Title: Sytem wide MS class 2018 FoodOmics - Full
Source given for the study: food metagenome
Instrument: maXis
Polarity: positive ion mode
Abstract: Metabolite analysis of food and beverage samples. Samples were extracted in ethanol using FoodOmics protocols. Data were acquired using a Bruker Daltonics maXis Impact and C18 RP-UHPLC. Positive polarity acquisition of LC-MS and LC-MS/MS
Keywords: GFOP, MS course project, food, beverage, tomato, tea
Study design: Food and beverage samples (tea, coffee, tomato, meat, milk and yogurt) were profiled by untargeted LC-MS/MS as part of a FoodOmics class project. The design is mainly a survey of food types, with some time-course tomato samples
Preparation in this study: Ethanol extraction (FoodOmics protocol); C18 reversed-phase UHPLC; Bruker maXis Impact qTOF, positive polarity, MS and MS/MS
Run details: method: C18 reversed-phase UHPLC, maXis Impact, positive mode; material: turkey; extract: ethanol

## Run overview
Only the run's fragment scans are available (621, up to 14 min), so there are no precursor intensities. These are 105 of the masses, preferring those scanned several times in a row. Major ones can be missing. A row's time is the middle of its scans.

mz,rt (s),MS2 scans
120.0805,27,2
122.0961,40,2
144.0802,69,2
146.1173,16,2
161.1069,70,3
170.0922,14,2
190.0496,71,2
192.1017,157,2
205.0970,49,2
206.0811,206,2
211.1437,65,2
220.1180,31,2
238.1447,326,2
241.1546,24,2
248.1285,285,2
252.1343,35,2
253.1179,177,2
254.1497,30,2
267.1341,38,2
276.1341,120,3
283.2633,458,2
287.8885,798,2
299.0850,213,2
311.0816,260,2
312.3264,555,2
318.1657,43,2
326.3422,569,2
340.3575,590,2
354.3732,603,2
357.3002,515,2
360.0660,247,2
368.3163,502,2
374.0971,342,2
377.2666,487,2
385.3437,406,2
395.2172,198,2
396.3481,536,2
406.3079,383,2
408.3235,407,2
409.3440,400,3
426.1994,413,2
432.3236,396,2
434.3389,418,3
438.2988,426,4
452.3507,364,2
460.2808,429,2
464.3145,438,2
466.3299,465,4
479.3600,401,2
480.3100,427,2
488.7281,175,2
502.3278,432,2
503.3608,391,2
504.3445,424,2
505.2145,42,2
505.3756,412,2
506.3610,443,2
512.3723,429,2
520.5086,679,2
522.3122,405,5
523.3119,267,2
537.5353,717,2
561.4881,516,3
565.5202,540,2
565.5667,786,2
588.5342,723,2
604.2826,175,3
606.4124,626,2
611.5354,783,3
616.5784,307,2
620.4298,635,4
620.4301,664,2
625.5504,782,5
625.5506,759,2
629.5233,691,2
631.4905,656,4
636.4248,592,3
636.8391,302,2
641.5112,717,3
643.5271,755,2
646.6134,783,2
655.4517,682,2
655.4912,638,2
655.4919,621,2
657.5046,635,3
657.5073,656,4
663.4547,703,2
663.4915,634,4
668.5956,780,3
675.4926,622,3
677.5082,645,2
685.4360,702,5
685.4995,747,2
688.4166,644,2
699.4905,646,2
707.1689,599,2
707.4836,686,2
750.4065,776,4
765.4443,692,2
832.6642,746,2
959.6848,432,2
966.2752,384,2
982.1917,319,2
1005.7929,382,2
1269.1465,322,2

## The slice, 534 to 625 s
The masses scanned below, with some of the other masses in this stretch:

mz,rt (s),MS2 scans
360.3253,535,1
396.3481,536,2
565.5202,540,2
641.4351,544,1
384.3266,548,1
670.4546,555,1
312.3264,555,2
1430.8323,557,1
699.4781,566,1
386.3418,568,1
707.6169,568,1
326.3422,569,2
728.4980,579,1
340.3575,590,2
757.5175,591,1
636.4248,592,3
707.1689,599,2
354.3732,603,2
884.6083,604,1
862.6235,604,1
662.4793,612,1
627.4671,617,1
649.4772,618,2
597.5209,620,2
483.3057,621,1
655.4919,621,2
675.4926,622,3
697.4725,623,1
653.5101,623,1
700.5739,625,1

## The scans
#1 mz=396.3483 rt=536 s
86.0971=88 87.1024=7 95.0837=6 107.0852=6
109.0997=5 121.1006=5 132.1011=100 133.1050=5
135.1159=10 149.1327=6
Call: [M+H]+ of FA 18:1 amide of leucine, C24H45NO3; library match, given at the level the spectrum supports. Belongs to N-acyl amide.
Peaks:
  86.0971 C5H12N+
  107.0852 C8H11+
  121.1006 C9H13+
  132.1011 C6H14NO2+
  135.1159 C10H15+
  149.1327 C11H17+

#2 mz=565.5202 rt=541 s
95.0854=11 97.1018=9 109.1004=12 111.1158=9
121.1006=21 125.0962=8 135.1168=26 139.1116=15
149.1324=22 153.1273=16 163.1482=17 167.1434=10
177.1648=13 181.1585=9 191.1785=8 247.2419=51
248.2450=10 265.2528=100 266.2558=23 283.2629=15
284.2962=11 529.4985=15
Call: Ion formula C36H69O4+; adduct and structure open. Likely class: Fatty Acyls.
Peaks:
  95.0854 C7H11+
  97.1018 C7H13+
  109.1004 C8H13+
  111.1158 C8H15+
  121.1006 C9H13+
  125.0962 C8H13O+
  135.1168 C10H15+
  139.1116 C9H15O+
  149.1324 C11H17+
  153.1273 C10H17O+
  163.1482 C12H19+
  167.1434 C11H19O+
  181.1585 C12H21O+
  191.1785 C14H23+
  247.2419 C18H31+
  265.2528 C18H33O+
  283.2629 C18H35O2+
  529.4985 C36H65O2+ (loss of 2 H2O)

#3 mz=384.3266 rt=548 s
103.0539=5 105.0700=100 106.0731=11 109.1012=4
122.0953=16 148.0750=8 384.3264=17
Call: C26H42NO+; most likely C26H41NO as [M+H]+. No structure assigned. Likely class: Fatty Acyls.
Peaks:
  103.0539 C8H7+
  105.0700 C8H9+
  109.1012 C8H13+
  122.0953 C8H12N+
  148.0750 C9H10NO+
  384.3264 C26H42NO+ precursor

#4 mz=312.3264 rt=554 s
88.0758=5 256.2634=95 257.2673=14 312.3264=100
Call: C20H42NO+; most likely C20H41NO as [M+H]+. No structure assigned.
Peaks:
  88.0758 C4H10NO+
  256.2634 C16H34NO+ (loss of C4H8)
  312.3264 C20H42NO+ precursor
Chance of each structure for C20H41NO [M+H]+:
  0.09 Palmitamide, N-isobutyl-, CCCCCCCCCCCCCCCC(=O)NCC(C)C
  0.08 N-butylhexadecanamide, CCCCCCCCCCCCCCCC(=O)NCCCC
  0.83 other

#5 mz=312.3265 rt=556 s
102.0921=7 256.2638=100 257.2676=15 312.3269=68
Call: C20H42NO+; most likely C20H41NO as [M+H]+. No structure assigned.
Peaks:
  102.0921 C5H12NO+
  256.2638 C16H34NO+ (loss of C4H8)
  312.3269 C20H42NO+ precursor
Chance of each structure for C20H41NO [M+H]+:
  0.09 Palmitamide, N-isobutyl-, CCCCCCCCCCCCCCCC(=O)NCC(C)C
  0.08 N-butylhexadecanamide, CCCCCCCCCCCCCCCC(=O)NCCCC
  0.83 other

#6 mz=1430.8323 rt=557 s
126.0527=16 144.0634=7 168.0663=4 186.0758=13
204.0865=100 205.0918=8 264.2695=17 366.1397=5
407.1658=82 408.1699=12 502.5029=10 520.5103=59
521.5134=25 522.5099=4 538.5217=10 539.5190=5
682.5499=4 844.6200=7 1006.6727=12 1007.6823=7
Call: C68H124N3O28+; most likely C68H123N3O28 as [M+H]+. No structure assigned. Likely class: Sphingolipids.
Peaks:
  168.0663 C8H10NO3+
  186.0758 C8H12NO4+
  204.0865 C8H14NO5+
  264.2695 C18H34N+
  366.1397 C14H24NO10+
  1006.6727 C51H96N3O16+
Chance of each structure for C68H123N3O28 [M+H]+:
  0.19 Forssman d18:1/16:0, CCCCCCCCCCCCCC=CC(O)C(COC1OC(CO)C(OC2OC(CO)C(OC3OC(CO)C(O)C(OC4OC(CO)C(O)C(OC5OC(CO)C(O)C(O)C5NC(C)=O)C4NC(C)=O)C3O)C(O)C2O)C(O)C1O)NC(=O)CCCCCCCCCCCCCCC
  0.17 i-Forssman d18:1/16:0, CCCCCCCCCCCCCC=CC(O)C(COC1OC(CO)C(OC2OC(CO)C(O)C(OC3OC(CO)C(O)C(OC4OC(CO)C(O)C(OC5OC(CO)C(O)C(O)C5NC(C)=O)C4NC(C)=O)C3O)C2O)C(O)C1O)NC(=O)CCCCCCCCCCCCCCC
  0.04 CCCCCCCCCCCCCC=CC(O)C(COC1OC(CO)C(OC2OC(CO)C(OC3OC(CO)C(O)C(OC4OC(COC5OC(CO)C(O)C(O)C5NC(C)=O)C(O)C(O)C4NC(C)=O)C3O)C(O)C2O)C(O)C1O)NC(=O)CCCCCCCCCCCCCCC
  0.60 other

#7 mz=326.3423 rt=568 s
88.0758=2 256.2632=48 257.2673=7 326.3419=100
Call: Ion formula C21H44NO+; adduct and structure open. Likely class: Fatty Acyls.
Peaks:
  88.0758 C4H10NO+
  256.2632 C16H34NO+ (loss of C5H10)
  326.3419 C21H44NO+ precursor

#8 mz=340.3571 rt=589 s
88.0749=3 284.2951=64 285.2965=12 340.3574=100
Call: Tentatively N-butyloctadecanamide, CCCCCCCCCCCCCCCCCC(=O)NCCCC or a related isomer (C22H45NO, [M+H]+).
Peaks:
  88.0749 C4H10NO+
  284.2951 C18H38NO+ (loss of C4H8)
  340.3574 C22H46NO+ precursor
Chance of each structure for C22H45NO [M+H]+:
  0.13 N-butyloctadecanamide, CCCCCCCCCCCCCCCCCC(=O)NCCCC
  0.87 other

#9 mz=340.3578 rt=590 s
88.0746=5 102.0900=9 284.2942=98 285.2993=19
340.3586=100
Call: Tentatively N-butyloctadecanamide, CCCCCCCCCCCCCCCCCC(=O)NCCCC or a related isomer (C22H45NO, [M+H]+).
Peaks:
  284.2942 C18H38NO+ (loss of C4H8)
  340.3586 C22H46NO+ precursor
Chance of each structure for C22H45NO [M+H]+:
  0.13 N-butyloctadecanamide, CCCCCCCCCCCCCCCCCC(=O)NCCCC
  0.87 other

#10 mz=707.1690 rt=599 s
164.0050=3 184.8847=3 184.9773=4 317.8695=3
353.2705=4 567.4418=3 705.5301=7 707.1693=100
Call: Reads as siloxane background ion. A better scan would help confirm this.

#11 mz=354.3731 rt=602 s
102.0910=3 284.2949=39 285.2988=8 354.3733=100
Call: C23H48NO+; most likely C23H47NO as [M+H]+. No structure assigned. Likely class: Fatty Acyls.
Peaks:
  102.0910 C5H12NO+
  284.2949 C18H38NO+ (loss of C5H10)
  354.3733 C23H48NO+ precursor

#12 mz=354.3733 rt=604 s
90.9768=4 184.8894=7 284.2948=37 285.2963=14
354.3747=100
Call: [M+H]+ of C23H47NO; probably amylamine-C18:0, CCCCCCCCCCCCCCCCCC(=O)NCCCCC or a near isomer.
Peaks:
  284.2948 C18H38NO+ (loss of C5H10)
  354.3747 C23H48NO+ precursor
Chance of each structure for C23H47NO [M+H]+:
  0.24 amylamine-C18:0, CCCCCCCCCCCCCCCCCC(=O)NCCCCC
  0.09 N-pentan-3-yloctadecanamide, CCCCCCCCCCCCCCCCCC(=O)NC(CC)CC
  0.06 N-(3-methylbutyl)octadecanamide, CCCCCCCCCCCCCCCCCC(=O)NCCC(C)C
  0.61 other

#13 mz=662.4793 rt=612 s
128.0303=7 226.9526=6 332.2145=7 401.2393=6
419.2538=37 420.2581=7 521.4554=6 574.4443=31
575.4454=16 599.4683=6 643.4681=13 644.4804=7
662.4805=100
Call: Candidate ion formulas, none certain: C35H69NO8P+ 0.08.

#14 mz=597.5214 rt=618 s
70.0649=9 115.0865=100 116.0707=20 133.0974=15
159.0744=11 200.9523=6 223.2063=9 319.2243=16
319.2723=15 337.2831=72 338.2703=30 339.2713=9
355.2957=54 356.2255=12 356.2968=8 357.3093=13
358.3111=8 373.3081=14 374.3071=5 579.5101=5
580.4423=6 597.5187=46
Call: C35H69N2O5+; most likely C35H68N2O5 as [M+H]+. No structure assigned. Likely class: Carboxylic acids and derivatives.
Peaks:
  70.0649 C4H8N+
  115.0865 C5H11N2O+
  116.0707 C5H10NO2+
  133.0974 C5H13N2O2+
  223.2063 C15H27O+
  319.2243 C15H31N2O5+
  319.2723 C20H35N2O+
  337.2831 C20H37N2O2+
  338.2703 C20H36NO3+
  355.2957 C20H39N2O3+
  357.3093 C20H41N2O3+
  579.5101 C35H67N2O4+ (loss of H2O)
  597.5187 C35H69N2O5+ precursor
Chance of each structure for C35H68N2O5 [M+H]+:
  0.07 CCCCCCCCCCCCC(CC(=O)NC(CCCN)C(=O)O)OC(=O)CCCCCCCCCCCC(C)C (in silico)
  0.05 CC(C)CCCCCCCCCCCC(=O)OC(CCCCCCCCCC(C)C)CC(=O)NC(CCCN)C(=O)O (in silico)
  0.88 other

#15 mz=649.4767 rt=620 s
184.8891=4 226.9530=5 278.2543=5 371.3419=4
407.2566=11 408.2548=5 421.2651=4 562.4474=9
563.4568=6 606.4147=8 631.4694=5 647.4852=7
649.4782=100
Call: Best ion formula, uncertain: C35H66N2NaO7+. This spectrum alone may not be enough to confirm it.

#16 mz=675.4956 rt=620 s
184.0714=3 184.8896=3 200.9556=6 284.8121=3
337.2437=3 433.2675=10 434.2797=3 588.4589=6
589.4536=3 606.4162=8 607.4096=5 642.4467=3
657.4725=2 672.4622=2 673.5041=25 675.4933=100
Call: Ion formula C37H68N2NaO7+; adduct and structure open. A better scan would help confirm this.

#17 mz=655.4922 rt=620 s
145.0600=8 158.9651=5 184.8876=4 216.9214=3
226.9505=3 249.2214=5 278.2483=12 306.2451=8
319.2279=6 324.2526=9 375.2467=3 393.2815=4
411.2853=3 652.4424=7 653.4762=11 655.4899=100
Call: Best ion formula, uncertain: C39H68NaO6+. A better scan would help confirm this.

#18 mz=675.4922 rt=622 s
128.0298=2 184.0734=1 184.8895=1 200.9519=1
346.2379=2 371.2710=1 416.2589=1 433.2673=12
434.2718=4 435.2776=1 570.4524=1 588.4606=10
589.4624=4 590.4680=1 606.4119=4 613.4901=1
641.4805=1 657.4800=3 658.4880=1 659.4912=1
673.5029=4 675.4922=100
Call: C37H68N2NaO7+; most likely C37H68N2O7 as [M+Na]+. No structure assigned. Likely class: Carboxylic acids and derivatives.
Peaks:
  346.2379 C21H32NO3+
  433.2673 C22H38N2NaO5+
  570.4524 C36H60NO4+
  613.4901 C36H66N2NaO4+ (loss of CH2O3)
  657.4800 C37H66N2NaO6+ (loss of H2O)
  675.4922 C37H68N2NaO7+ precursor
Chance of each structure for C37H68N2O7 [M+Na]+:
  0.44 CCCCCCCC=CC(CCCCCCC(=O)NCC(=O)NC(CO)C(=O)O)OC(=O)CCCCCCCCCCCCCC
  0.05 CC(C)CCCCCCCC=CCCC(=O)OC(CCCCCCCCCCCC(C)C)CC(=O)NCC(=O)NC(CO)C(=O)O
  0.04 CCCCCCC=CC(CCCCCCCC(=O)NCC(=O)NC(CO)C(=O)O)OC(=O)CCCCCCCCCCCCCC (in silico)
  0.47 other

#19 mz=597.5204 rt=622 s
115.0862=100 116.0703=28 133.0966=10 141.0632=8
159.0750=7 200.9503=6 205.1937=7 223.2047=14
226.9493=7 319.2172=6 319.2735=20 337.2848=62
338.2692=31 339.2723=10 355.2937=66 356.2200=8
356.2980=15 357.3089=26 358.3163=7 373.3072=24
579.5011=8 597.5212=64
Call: C35H69N2O5+; most likely C35H68N2O5 as [M+H]+. No structure assigned. Likely class: Carboxylic acids and derivatives.
Peaks:
  115.0862 C5H11N2O+
  116.0703 C5H10NO2+
  133.0966 C5H13N2O2+
  205.1937 C15H25+
  223.2047 C15H27O+
  319.2735 C20H35N2O+
  337.2848 C20H37N2O2+
  338.2692 C20H36NO3+
  355.2937 C20H39N2O3+
  357.3089 C20H41N2O3+
  373.3072 C20H41N2O4+
  597.5212 C35H69N2O5+ precursor
Chance of each structure for C35H68N2O5 [M+H]+:
  0.07 CCCCCCCCCCCCC(CC(=O)NC(CCCN)C(=O)O)OC(=O)CCCCCCCCCCCC(C)C (in silico)
  0.05 CC(C)CCCCCCCCCCCC(=O)OC(CCCCCCCCCC(C)C)CC(=O)NC(CCCN)C(=O)O (in silico)
  0.88 other

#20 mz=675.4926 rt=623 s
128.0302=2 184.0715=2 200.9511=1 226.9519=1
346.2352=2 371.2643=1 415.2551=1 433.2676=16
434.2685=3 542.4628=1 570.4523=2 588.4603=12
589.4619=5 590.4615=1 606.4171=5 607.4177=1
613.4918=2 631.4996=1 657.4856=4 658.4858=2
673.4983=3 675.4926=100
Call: C37H68N2NaO7+; most likely C37H68N2O7 as [M+Na]+. No structure assigned. Likely class: Carboxylic acids and derivatives.
Peaks:
  346.2352 C19H33NNaO3+
  415.2551 C22H36N2NaO4+
  433.2676 C22H38N2NaO5+
  570.4523 C36H60NO4+
  613.4918 C36H66N2NaO4+ (loss of CH2O3)
  631.4996 C36H68N2NaO5+ (loss of CO2)
  658.4858 C37H67N2NaO6+•
  675.4926 C37H68N2NaO7+ precursor
Chance of each structure for C37H68N2O7 [M+Na]+:
  0.44 CCCCCCCC=CC(CCCCCCC(=O)NCC(=O)NC(CO)C(=O)O)OC(=O)CCCCCCCCCCCCCC
  0.05 CC(C)CCCCCCCC=CCCC(=O)OC(CCCCCCCCCCCC(C)C)CC(=O)NCC(=O)NC(CO)C(=O)O
  0.04 CCCCCCC=CC(CCCCCCCC(=O)NCC(=O)NC(CO)C(=O)O)OC(=O)CCCCCCCCCCCCCC (in silico)
  0.47 other

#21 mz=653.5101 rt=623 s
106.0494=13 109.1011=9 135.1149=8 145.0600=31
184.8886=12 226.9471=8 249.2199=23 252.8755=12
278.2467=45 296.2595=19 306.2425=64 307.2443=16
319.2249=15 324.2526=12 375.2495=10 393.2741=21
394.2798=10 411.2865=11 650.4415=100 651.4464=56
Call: Elutes with scan 18, and together they fit one molecule, C37H68N2O7, as [M+Na]+ there and [M+H]+ here. That would make the ion C37H69N2O7+.
Peaks:
  106.0494 C3H8NO3+
  109.1011 C8H13+
  145.0600 C5H9N2O3+
  249.2199 C17H29O+
  278.2467 C18H32NO+
  296.2595 C18H34NO2+
  306.2425 C19H32NO2+
  319.2249 C20H31O3+
  324.2526 C19H34NO3+
  375.2495 C18H35N2O6+
  393.2741 C22H37N2O4+
  411.2865 C22H39N2O5+

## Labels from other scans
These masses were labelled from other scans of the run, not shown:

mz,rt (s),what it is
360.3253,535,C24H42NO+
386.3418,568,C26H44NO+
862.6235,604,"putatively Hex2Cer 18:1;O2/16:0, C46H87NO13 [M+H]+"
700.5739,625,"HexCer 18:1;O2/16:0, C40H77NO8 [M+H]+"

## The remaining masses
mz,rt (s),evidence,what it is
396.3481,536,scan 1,"putatively FA 18:1 amide of leucine, C24H45NO3 [M+H]+"
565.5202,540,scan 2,C36H69O4+
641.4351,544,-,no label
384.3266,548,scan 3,probably C26H41NO [M+H]+
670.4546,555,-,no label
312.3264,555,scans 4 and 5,probably C20H41NO [M+H]+
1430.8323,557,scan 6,probably C68H123N3O28 [M+H]+
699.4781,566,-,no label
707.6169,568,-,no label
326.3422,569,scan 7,C21H44NO+
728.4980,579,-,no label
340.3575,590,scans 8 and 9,"tentatively N-butyloctadecanamide or an isomer, C22H45NO [M+H]+"
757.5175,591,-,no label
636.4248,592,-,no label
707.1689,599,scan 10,probably a siloxane background ion
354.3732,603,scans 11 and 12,"likely amylamine-C18:0 or an isomer, C23H47NO [M+H]+"
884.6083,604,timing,probably [M+Na]+ of the molecule that gives 862.6235 (putatively Hex2Cer 18:1;O2/16:0)
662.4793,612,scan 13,no label
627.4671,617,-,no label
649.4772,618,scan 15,tentatively C35H66N2NaO7+
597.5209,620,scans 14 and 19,probably C35H68N2O5 [M+H]+
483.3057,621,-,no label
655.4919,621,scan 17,tentatively C39H68NaO6+
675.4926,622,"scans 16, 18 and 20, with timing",probably [M+Na]+ of the molecule that gives 653.5101 (C37H68N2O7)
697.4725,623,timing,probably [M+2Na-H]+ of the molecule that gives 653.5101 (C37H68N2O7)
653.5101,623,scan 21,probably C37H68N2O7 [M+H]+

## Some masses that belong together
- At 604 s, 2 masses probably come from one molecule, putatively Hex2Cer 18:1;O2/16:0 (C46H87NO13): 862.6235 [M+H]+ and 884.6083 [M+Na]+.
- At 623 s, 3 masses probably come from one molecule, C37H68N2O7: 653.5101 [M+H]+, 675.4926 [M+Na]+ and 697.4725 [M+2Na-H]+.